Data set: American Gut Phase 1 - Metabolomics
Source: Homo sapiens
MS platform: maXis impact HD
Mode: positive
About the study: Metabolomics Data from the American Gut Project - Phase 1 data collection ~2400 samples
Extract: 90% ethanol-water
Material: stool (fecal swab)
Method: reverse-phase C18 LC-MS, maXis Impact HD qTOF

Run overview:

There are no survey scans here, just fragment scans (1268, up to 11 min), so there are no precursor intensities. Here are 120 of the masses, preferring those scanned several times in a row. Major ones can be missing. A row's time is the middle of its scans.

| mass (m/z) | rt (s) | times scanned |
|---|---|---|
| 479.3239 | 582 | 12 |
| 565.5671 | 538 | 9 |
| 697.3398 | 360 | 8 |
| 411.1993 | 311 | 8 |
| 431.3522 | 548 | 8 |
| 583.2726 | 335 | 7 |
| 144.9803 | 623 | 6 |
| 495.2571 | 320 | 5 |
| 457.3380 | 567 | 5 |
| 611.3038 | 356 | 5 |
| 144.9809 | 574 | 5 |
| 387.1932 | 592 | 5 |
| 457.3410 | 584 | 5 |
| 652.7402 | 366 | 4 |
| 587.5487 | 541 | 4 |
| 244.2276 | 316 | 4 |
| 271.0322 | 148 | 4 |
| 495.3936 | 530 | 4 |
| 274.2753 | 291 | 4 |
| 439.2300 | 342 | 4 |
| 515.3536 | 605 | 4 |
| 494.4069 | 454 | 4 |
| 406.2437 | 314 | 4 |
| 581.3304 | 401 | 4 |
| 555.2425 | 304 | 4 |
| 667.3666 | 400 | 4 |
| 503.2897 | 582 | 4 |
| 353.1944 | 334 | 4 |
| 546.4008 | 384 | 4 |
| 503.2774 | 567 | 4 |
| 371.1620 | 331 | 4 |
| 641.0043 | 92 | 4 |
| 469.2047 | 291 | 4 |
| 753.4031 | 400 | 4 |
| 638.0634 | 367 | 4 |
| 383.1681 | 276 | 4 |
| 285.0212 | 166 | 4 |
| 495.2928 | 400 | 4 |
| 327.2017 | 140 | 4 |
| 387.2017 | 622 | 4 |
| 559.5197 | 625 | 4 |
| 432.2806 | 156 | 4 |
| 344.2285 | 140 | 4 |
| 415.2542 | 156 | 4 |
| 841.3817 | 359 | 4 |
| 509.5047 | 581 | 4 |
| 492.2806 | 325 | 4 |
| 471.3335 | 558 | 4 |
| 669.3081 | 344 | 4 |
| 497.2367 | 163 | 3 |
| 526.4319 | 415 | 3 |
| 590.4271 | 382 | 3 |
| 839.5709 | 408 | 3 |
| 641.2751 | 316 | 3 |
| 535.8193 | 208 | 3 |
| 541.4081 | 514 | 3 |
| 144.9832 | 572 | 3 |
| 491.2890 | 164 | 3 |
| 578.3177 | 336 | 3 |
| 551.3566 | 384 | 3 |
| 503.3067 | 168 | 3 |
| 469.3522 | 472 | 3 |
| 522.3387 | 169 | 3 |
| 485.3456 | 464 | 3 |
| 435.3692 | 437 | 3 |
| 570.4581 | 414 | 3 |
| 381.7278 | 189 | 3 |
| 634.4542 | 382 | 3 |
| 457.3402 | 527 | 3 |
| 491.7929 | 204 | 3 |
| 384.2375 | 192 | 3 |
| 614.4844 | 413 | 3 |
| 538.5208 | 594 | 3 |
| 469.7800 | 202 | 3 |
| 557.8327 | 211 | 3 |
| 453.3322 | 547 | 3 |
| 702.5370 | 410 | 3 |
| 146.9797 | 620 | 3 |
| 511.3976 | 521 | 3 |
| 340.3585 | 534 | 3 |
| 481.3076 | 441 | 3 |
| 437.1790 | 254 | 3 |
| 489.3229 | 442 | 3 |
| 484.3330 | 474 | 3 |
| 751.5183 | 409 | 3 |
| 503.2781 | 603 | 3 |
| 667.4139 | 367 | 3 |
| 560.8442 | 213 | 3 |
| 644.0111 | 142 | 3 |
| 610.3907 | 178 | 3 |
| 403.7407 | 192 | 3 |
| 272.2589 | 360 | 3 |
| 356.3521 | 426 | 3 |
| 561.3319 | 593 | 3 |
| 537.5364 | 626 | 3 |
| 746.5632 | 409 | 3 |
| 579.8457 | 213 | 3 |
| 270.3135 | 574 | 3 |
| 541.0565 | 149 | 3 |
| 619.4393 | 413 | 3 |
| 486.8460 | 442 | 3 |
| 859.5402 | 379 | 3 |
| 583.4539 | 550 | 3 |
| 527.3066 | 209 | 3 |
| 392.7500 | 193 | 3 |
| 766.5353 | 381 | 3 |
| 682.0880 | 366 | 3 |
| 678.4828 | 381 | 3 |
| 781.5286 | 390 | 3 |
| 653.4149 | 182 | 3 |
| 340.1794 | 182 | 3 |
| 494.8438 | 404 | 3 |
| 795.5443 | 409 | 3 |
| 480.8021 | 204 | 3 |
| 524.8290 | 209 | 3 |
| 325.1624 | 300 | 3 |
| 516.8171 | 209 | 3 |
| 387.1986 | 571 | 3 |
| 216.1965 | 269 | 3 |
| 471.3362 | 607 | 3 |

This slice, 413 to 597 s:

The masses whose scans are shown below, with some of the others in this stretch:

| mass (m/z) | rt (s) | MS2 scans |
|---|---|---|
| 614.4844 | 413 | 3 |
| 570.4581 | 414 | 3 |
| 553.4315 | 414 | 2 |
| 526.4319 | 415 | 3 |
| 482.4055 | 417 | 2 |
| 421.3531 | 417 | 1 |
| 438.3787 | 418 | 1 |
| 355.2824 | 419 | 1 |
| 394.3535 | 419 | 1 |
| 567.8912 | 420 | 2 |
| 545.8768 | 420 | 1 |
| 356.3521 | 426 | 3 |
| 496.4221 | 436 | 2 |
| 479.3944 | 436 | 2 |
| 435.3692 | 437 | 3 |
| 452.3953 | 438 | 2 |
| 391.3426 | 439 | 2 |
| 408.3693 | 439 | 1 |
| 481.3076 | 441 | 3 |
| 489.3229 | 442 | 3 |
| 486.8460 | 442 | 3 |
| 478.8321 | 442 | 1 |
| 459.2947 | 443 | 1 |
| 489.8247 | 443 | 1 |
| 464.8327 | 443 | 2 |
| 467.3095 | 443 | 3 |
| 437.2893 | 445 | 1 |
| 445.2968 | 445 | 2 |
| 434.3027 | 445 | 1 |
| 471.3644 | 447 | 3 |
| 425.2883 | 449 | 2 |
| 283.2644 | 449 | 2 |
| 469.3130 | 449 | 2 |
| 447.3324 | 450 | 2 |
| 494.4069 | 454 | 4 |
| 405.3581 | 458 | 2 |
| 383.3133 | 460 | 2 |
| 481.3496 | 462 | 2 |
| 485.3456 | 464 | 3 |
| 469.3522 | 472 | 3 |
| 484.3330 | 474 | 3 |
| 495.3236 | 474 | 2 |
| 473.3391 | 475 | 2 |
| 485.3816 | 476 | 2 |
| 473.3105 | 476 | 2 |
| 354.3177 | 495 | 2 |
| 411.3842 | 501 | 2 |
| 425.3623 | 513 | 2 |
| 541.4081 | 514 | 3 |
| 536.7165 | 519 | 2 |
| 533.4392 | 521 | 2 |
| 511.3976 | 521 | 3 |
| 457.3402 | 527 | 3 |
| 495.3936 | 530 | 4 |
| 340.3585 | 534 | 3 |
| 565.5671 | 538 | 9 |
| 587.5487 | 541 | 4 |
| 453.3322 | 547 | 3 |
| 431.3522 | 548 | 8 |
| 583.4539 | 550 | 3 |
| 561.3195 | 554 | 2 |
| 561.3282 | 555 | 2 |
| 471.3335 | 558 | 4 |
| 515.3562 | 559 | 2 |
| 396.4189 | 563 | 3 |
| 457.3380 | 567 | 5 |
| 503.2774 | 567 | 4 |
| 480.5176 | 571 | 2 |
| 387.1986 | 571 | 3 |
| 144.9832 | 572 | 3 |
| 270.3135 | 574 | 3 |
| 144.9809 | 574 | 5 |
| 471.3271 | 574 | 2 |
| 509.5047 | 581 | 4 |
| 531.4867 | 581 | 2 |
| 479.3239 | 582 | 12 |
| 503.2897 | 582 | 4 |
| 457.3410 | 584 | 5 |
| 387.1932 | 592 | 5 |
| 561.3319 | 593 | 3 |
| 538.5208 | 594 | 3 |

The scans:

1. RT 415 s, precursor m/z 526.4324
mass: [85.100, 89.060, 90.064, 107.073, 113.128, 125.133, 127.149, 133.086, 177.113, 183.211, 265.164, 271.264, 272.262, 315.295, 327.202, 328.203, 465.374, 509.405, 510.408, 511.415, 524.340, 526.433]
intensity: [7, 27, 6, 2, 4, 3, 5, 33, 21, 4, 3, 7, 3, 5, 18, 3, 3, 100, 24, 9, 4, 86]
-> C27H60NO8+; most likely C27H56O8 as [M+NH4]+. No structure assigned.
Annotated peaks: 526.433: C27H60NO8+ (precursor) | 509.405: C27H57O8+ (NH3 lost) | 327.202: C14H31O8+ | 271.264: C17H35O2+ | 127.149: C9H19+
Candidates for C27H56O8 [M+NH4]+, with the chance of each: CCCCCCCCCCCCCOCCOCCOCCOCCOCCOCCOCCO, p=0.23 | CC(C)CCCCCCCCCCOCCOCCOCCOCCOCCOCCOCCO, p=0.16 | other, p=0.61

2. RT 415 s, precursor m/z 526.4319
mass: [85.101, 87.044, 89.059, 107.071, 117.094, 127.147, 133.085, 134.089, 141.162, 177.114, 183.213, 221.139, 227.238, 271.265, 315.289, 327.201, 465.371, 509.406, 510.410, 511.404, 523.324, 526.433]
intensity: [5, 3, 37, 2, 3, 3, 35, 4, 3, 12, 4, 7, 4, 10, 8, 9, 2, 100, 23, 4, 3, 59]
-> C27H60NO8+; most likely C27H56O8 as [M+NH4]+. No structure assigned. Likely class: Organooxygen compounds.
Annotated peaks: 526.433: C27H60NO8+ (precursor) | 509.406: C27H57O8+ (NH3 lost) | 327.201: C14H31O8+ | 227.238: C15H31O+ | 85.101: C6H13+
Candidates for C27H56O8 [M+NH4]+, with the chance of each: CCCCCCCCCCCCCOCCOCCOCCOCCOCCOCCOCCO, p=0.23 | CC(C)CCCCCCCCCCOCCOCCOCCOCCOCCOCCOCCO, p=0.16 | other, p=0.61

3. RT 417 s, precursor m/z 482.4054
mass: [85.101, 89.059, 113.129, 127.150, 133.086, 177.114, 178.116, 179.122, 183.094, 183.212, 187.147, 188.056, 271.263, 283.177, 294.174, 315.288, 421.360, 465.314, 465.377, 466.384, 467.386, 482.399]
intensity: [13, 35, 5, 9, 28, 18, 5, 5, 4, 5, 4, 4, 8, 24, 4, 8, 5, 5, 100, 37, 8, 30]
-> Best ion formula, uncertain: C25H56NO7+. A better scan would help confirm this.
Annotated peaks: 482.399: C25H56NO7+ (precursor) | 465.377: C25H53O7+ (NH3 lost) | 187.147: C14H19+ | 85.101: C6H13+
Candidates for C25H52O7 [M+NH4]+, with the chance of each: CCCCCCCCCCCCCOCCOCCOCCOCCOCCOCCO, p=0.27 | CC(C)CCCCCCCCCCOCCOCCOCCOCCOCCOCCO, p=0.04 | other, p=0.69

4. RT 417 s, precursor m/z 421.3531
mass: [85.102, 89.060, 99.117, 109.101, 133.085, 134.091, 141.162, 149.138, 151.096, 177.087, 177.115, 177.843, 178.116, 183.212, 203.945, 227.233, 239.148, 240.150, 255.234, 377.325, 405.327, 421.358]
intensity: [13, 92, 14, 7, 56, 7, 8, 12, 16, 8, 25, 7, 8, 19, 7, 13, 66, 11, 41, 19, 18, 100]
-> Candidate ion formulas, none certain: C23H49O6+ 0.35. Small ions: 109.101 C8H13+, 99.117 C7H15+, 89.060 C4H9O2+, 85.102 C6H13+.

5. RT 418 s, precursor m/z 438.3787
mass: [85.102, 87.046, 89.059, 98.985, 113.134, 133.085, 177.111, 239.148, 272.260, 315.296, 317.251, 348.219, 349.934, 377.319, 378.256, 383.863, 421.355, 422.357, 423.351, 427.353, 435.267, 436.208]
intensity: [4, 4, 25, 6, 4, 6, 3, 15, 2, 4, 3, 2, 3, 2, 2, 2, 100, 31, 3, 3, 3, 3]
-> Ion formula C23H52NO6+; adduct and structure open. Another ion of the same compound would help confirm this.

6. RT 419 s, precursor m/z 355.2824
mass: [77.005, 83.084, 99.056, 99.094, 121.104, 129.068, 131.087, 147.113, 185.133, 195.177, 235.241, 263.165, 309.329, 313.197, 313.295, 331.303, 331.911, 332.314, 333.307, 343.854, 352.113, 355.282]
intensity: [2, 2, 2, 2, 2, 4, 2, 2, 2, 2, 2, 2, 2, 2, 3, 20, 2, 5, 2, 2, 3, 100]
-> Best ion formula, uncertain: C21H39O4+. A better scan would help confirm this.

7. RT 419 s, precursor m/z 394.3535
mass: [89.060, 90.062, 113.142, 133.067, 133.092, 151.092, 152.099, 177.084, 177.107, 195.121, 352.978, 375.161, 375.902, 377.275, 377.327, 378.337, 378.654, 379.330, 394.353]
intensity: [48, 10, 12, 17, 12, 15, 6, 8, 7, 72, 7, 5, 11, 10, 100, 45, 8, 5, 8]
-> Best ion formula, uncertain: C21H48NO5+.
Annotated peaks: 394.353: C21H48NO5+ (precursor) | 377.327: C21H45O5+ (NH3 lost) | 195.121: C8H19O5+
Candidates for C21H44O5 [M+NH4]+, with the chance of each: 2-[2-[2-(2-tridecoxyethoxy)ethoxy]ethoxy]ethanol, CCCCCCCCCCCCCOCCOCCOCCOCCO, p=0.35 | other, p=0.65

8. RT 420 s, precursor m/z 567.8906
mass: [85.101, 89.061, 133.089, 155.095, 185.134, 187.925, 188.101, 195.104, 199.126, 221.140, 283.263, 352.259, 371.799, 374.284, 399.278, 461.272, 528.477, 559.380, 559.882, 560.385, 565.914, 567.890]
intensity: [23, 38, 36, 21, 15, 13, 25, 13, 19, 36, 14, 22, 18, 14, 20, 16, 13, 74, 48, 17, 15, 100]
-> Small ions: 85.101 C6H13+.

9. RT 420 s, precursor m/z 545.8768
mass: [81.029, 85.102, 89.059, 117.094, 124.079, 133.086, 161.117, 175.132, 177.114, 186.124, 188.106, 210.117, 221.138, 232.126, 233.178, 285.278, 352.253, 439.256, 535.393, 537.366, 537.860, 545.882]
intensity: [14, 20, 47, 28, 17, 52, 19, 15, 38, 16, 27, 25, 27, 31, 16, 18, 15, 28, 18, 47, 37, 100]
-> Small ions: 161.117 C8H17O3+, 89.059 C4H9O2+.

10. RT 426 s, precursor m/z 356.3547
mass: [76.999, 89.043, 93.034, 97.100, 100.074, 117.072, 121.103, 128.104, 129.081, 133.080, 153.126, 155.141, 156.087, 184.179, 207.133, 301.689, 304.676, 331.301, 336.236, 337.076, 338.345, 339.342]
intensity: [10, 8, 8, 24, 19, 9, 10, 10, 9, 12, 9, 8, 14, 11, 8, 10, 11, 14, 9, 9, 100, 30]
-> Ion formula C22H46NO2+; adduct and structure open. A better scan would help confirm this.

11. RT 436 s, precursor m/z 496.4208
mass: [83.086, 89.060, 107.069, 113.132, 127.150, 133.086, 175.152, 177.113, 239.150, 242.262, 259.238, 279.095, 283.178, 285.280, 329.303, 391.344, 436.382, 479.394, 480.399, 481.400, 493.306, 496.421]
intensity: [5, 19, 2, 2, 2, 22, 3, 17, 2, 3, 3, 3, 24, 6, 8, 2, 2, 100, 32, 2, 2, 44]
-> Best ion formula, uncertain: C26H58NO7+. A better scan would help confirm this.
Annotated peaks: 496.421: C26H58NO7+ (precursor) | 479.394: C26H55O7+ (NH3 lost) | 83.086: C6H11+
Candidates for C26H54O7 [M+NH4]+, with the chance of each: 3,6,9,12,15,18-Hexaoxadotriacontan-1-ol, CCCCCCCCCCCCCCOCCOCCOCCOCCOCCOCCO, p=0.30 | other, p=0.70

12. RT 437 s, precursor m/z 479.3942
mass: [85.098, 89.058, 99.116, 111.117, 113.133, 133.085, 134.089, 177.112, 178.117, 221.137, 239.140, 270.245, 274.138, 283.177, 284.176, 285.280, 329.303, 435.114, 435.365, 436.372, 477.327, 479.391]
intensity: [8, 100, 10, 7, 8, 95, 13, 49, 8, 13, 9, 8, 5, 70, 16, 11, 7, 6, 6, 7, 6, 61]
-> Ion formula C26H55O7+; adduct and structure open. A better scan would help confirm this.

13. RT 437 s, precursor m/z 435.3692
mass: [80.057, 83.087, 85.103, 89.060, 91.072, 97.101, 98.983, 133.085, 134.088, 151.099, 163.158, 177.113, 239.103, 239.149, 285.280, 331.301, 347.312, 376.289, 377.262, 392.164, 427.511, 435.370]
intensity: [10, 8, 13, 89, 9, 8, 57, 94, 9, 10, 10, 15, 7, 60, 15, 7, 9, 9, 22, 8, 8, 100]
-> C24H51O6+; most likely C24H50O6 as [M+H]+. No structure assigned. A better scan would help confirm this.
Annotated peaks: 435.370: C24H51O6+ (precursor) | 331.301: C23H39O+ | 239.149: C10H23O6+ | 97.101: C7H13+
Candidates for C24H50O6 [M+H]+, with the chance of each: CCCCCCCCCCCCCCOCCOCCOCCOCCOCCO, p=0.34 | CCCCCCCCOCCOCCOCCOCCOCCOCCCCCC, p=0.08 | other, p=0.58

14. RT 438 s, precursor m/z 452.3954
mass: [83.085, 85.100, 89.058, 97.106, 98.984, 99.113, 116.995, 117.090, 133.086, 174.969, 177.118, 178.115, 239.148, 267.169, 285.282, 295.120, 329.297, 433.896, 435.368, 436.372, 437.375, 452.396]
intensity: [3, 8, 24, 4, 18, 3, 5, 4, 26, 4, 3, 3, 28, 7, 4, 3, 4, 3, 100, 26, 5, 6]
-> Appears at about the same time as scan 13, and together they fit one molecule, C24H50O6, as [M+H]+ there and [M+NH4]+ here. That would make the ion C24H54NO6+.
Annotated peaks: 452.396: C24H54NO6+ (precursor) | 435.368: C24H51O6+ (NH3 lost) | 239.148: C10H23O6+ | 85.100: C6H13+

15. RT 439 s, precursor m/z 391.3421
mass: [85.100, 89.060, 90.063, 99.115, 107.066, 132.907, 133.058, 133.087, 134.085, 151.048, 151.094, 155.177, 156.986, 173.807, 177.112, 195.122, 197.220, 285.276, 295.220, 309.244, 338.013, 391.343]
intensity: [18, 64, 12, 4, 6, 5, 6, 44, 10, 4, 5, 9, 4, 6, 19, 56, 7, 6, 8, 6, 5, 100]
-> [M+H]+ of C22H46O5; a weak lead is 2-[2-[2-(2-tetradecoxyethoxy)ethoxy]ethoxy]ethanol, CCCCCCCCCCCCCCOCCOCCOCCOCCO or something close to it. A better scan would help confirm this.
Annotated peaks: 391.343: C22H47O5+ (precursor) | 195.122: C8H19O5+

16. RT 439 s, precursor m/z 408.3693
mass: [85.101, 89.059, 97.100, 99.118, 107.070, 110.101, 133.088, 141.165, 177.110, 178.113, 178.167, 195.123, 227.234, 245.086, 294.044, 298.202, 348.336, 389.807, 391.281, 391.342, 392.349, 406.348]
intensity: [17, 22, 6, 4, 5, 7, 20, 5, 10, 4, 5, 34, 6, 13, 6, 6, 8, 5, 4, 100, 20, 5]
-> Comes out with scan 15, and together they fit one molecule, C22H46O5, as [M+H]+ there and [M+NH4]+ here. [M+NH4]+ of C22H46O5; a weak lead is 2-[2-[2-(2-tetradecoxyethoxy)ethoxy]ethoxy]ethanol, CCCCCCCCCCCCCCOCCOCCOCCOCCO or something close to it. A better scan would help confirm this.
Annotated peaks: 391.342: C22H47O5+ (NH3 lost) | 195.123: C8H19O5+ | 107.070: C4H11O3+ | 97.100: C7H13+ | 85.101: C6H13+

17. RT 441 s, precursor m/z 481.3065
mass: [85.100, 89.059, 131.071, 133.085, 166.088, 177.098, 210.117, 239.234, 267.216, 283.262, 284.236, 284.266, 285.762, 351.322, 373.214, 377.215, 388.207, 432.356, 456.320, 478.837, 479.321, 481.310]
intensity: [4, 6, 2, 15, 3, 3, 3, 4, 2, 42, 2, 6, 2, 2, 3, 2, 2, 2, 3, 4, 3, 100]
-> Small ions: 131.071 C6H11O3+, 89.059 C4H9O2+.

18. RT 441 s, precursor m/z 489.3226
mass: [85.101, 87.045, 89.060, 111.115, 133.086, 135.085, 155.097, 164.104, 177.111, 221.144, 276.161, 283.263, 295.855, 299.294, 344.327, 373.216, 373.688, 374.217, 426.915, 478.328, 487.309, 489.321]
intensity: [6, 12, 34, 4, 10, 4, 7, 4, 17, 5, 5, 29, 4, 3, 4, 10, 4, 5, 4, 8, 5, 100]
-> Small ions: 89.060 C4H9O2+, 85.101 C6H13+.

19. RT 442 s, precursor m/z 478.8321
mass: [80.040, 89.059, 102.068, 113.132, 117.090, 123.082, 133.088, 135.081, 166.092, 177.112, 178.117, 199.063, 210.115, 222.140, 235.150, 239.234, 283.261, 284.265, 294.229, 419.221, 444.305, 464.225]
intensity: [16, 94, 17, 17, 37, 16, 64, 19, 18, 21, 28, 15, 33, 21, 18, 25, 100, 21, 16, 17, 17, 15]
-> Small ions: 135.081 C9H11O+, 113.132 C8H17+, 89.059 C4H9O2+.

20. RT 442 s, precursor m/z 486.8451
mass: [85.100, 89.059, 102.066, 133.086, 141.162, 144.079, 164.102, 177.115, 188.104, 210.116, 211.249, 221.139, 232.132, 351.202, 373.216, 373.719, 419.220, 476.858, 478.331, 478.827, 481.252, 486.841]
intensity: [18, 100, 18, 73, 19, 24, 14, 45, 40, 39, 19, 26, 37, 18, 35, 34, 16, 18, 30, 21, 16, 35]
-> Small ions: 102.066 C3H8N3O+, 89.059 C4H9O2+.

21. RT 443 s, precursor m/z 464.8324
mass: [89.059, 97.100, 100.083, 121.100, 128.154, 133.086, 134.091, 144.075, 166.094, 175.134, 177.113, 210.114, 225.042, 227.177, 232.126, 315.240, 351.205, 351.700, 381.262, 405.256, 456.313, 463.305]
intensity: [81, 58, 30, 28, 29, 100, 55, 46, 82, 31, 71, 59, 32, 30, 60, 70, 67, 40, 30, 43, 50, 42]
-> Small ions: 121.100 C9H13+, 97.100 C7H13+, 89.059 C4H9O2+.

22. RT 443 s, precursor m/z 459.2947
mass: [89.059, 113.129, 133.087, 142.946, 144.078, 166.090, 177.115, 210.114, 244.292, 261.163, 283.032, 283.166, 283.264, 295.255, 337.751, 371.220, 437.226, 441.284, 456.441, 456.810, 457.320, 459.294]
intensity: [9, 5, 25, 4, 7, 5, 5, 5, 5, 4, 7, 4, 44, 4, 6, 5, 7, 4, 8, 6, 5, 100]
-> Precursor loses H2O to 441.284, C6H8O6 to 283.264. Small ions: 89.059 C4H9O2+.

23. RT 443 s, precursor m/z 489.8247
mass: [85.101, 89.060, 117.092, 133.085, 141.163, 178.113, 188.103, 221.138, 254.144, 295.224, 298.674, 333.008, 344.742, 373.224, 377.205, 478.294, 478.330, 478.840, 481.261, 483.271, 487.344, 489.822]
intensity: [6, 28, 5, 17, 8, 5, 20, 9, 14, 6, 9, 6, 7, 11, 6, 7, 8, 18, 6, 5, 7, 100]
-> Small ions: 141.163 C10H21+, 89.060 C4H9O2+, 85.101 C6H13+.

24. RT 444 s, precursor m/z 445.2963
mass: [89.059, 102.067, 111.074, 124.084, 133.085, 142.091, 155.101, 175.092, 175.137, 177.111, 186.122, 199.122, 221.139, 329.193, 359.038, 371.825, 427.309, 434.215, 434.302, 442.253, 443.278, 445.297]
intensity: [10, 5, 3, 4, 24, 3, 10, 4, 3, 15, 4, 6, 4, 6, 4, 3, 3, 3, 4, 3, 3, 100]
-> Small ions: 89.059 C4H9O2+.

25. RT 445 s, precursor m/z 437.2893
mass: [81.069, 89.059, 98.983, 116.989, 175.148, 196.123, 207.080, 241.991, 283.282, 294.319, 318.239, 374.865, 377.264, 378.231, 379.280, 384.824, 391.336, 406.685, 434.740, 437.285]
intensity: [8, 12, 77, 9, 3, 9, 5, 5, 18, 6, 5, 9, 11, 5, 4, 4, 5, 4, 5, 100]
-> Small ions: 89.059 C4H9O2+, 81.069 C6H9+.

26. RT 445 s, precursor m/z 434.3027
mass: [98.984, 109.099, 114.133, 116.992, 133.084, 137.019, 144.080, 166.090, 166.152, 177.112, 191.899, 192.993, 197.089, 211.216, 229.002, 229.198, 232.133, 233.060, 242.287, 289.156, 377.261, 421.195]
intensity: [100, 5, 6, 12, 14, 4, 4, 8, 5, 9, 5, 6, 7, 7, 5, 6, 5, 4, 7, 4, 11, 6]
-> Best ion formula, uncertain: C22H45NO5P+.
Annotated peaks: 289.156: C14H26O4P+ | 232.133: C14H18NO2+ | 144.080: C10H10N+ | 98.984: H4O4P+

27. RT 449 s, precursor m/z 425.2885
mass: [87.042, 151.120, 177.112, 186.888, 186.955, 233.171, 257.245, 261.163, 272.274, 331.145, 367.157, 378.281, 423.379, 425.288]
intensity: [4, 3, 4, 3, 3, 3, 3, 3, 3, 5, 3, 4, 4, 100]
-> Best ion formula, uncertain: C22H42NaO6+. A better scan would help confirm this.

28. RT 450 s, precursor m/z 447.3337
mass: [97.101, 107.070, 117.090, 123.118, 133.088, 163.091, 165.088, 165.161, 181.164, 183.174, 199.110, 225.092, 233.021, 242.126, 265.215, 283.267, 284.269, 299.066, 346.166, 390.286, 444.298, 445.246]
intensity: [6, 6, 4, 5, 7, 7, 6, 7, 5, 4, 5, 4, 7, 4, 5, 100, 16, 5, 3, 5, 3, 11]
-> Best ion formula, uncertain: C24H47O7+. A better scan would help confirm this.

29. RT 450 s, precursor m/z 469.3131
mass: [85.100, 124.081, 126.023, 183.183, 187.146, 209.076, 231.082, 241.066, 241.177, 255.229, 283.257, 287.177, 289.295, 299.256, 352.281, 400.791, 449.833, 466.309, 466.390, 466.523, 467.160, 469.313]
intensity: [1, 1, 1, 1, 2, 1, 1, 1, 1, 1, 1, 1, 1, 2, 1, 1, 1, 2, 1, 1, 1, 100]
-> Best ion formula, uncertain: C24H46NaO7+. Another ion of the same compound would help confirm this.

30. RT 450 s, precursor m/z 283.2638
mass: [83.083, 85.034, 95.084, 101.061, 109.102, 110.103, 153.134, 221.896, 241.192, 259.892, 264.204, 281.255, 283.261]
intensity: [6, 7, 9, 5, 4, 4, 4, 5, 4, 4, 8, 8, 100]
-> Best ion formula, uncertain: C18H35O2+. A better scan would help confirm this.

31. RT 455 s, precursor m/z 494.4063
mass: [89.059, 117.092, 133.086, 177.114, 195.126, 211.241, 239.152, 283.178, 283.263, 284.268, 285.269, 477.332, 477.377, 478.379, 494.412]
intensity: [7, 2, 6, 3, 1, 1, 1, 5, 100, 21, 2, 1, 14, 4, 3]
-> Ion formula C26H56NO7+; adduct and structure open. Some main peaks are unassigned, so the spectrum may be mixed.

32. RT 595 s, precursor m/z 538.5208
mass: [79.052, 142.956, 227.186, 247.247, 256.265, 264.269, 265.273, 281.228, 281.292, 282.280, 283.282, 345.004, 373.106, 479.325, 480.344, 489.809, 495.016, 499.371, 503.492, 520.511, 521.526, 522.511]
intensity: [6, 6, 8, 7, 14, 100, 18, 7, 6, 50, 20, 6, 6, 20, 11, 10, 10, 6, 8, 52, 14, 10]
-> Lipid: Cer 18:1;O2/16:0 (C34H67NO3, [M+H]+).
Annotated peaks: 282.280: C18H36NO+ | 264.269: C18H34N+

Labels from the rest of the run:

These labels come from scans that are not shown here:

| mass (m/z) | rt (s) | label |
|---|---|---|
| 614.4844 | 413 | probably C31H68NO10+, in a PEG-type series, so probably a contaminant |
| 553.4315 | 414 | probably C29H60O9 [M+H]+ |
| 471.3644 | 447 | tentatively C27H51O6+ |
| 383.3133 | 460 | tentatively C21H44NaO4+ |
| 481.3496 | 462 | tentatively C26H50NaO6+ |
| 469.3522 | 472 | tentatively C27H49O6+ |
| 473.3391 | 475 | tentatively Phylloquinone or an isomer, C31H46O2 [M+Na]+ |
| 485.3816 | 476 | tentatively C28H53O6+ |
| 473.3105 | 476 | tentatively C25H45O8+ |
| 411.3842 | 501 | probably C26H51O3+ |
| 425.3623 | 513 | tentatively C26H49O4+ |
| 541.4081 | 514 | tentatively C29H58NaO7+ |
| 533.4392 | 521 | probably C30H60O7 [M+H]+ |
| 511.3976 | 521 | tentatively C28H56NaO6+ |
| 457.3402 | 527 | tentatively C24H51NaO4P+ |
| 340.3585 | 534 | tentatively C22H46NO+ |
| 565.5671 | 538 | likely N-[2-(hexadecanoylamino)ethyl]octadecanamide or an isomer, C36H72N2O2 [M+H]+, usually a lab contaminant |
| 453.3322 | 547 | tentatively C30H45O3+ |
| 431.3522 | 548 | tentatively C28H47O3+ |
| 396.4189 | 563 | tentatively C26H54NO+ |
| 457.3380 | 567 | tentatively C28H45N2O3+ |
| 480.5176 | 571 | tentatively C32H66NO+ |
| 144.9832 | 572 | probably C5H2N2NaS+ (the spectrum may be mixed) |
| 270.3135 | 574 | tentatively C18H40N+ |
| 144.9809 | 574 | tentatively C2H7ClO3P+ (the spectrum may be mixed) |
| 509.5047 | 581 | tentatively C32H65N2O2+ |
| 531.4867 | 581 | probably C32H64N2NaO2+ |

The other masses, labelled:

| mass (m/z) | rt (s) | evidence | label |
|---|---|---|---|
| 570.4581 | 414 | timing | probably [M+NH4]+ of the molecule that gives 553.4315 (C29H60O9) |
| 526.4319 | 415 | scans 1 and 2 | probably C27H56O8 [M+NH4]+, in a PEG-type series, so probably a contaminant |
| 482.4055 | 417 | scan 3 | tentatively C25H56NO7+, in a PEG-type series, so probably a contaminant |
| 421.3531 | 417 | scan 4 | unlabelled |
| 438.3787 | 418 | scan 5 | probably C23H52NO6+, in a PEG-type series, so probably a contaminant |
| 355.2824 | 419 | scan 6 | tentatively C21H39O4+ |
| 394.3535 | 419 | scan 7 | tentatively C21H48NO5+, in a PEG-type series, so probably a contaminant |
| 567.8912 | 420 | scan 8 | unlabelled |
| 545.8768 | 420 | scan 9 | unlabelled |
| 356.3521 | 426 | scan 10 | probably C22H46NO2+ |
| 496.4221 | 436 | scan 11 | tentatively C26H58NO7+ |
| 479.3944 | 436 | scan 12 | probably C26H55O7+ |
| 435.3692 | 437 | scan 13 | probably C24H50O6 [M+H]+ |
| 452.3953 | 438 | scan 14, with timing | probably [M+NH4]+ of the molecule that gives 435.3692 (C24H50O6) |
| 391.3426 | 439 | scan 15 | tentatively 2-[2-[2-(2-tetradecoxyethoxy)ethoxy]ethoxy]ethanol or an isomer, C22H46O5 [M+H]+, usually a lab contaminant |
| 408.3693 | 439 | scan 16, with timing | probably [M+NH4]+ of the molecule that gives 391.3426 (C22H46O5), usually a lab contaminant |
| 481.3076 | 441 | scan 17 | unlabelled |
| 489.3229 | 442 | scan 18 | unlabelled |
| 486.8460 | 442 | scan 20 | unlabelled |
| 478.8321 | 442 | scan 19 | unlabelled |
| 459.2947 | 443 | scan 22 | unlabelled |
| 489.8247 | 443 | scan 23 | unlabelled |
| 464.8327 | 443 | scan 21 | unlabelled |
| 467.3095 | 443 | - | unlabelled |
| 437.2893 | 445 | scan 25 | unlabelled |
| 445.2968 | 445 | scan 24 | unlabelled |
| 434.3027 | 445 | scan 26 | tentatively C22H45NO5P+ |
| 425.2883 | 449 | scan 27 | tentatively C22H42NaO6+ |
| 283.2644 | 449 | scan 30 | tentatively C18H35O2+ |
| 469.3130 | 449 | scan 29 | tentatively C24H46NaO7+ |
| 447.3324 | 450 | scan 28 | tentatively C24H47O7+ |
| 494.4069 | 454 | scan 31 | probably C26H56NO7+ (the spectrum may be mixed) |
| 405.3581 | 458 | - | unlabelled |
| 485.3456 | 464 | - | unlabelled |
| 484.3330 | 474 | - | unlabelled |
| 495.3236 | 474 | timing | probably [M+2Na-H]+ of the molecule that gives 473.3391 (tentatively Phylloquinone or an isomer) |
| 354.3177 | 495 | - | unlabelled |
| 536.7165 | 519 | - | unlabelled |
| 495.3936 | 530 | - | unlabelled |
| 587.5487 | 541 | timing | probably [M+Na]+ of the molecule that gives 565.5671 (likely N-[2-(hexadecanoylamino)ethyl]octadecanamide or an isomer), usually a lab contaminant |
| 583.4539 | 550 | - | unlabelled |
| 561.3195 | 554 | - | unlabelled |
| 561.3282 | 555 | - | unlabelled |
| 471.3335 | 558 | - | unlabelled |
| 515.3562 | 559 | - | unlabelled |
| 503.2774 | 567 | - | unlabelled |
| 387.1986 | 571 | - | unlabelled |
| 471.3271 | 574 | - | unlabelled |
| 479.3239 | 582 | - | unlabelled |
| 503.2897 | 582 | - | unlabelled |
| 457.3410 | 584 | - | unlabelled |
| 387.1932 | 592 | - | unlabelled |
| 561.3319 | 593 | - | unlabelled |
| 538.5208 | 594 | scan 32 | Cer 18:1;O2/16:0, C34H67NO3 [M+H]+ |

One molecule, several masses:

- At 414 s, 2 masses probably come from one molecule, C29H60O9: 553.4315 [M+H]+ and 570.4581 [M+NH4]+.
- At 437 s, 2 masses probably come from one molecule, C24H50O6: 435.3692 [M+H]+ and 452.3953 [M+NH4]+.
- At 439 s, 2 masses probably come from one molecule, tentatively 2-[2-[2-(2-tetradecoxyethoxy)ethoxy]ethoxy]ethanol or an isomer (C22H46O5), usually a lab contaminant: 391.3426 [M+H]+ and 408.3693 [M+NH4]+.
- At 475 s, 2 masses probably come from one molecule, tentatively Phylloquinone or an isomer (C31H46O2): 473.3391 [M+Na]+ and 495.3236 [M+2Na-H]+.
- At 538 s, 2 masses probably come from one molecule, likely N-[2-(hexadecanoylamino)ethyl]octadecanamide or an isomer (C36H72N2O2), usually a lab contaminant: 565.5671 [M+H]+ and 587.5487 [M+Na]+.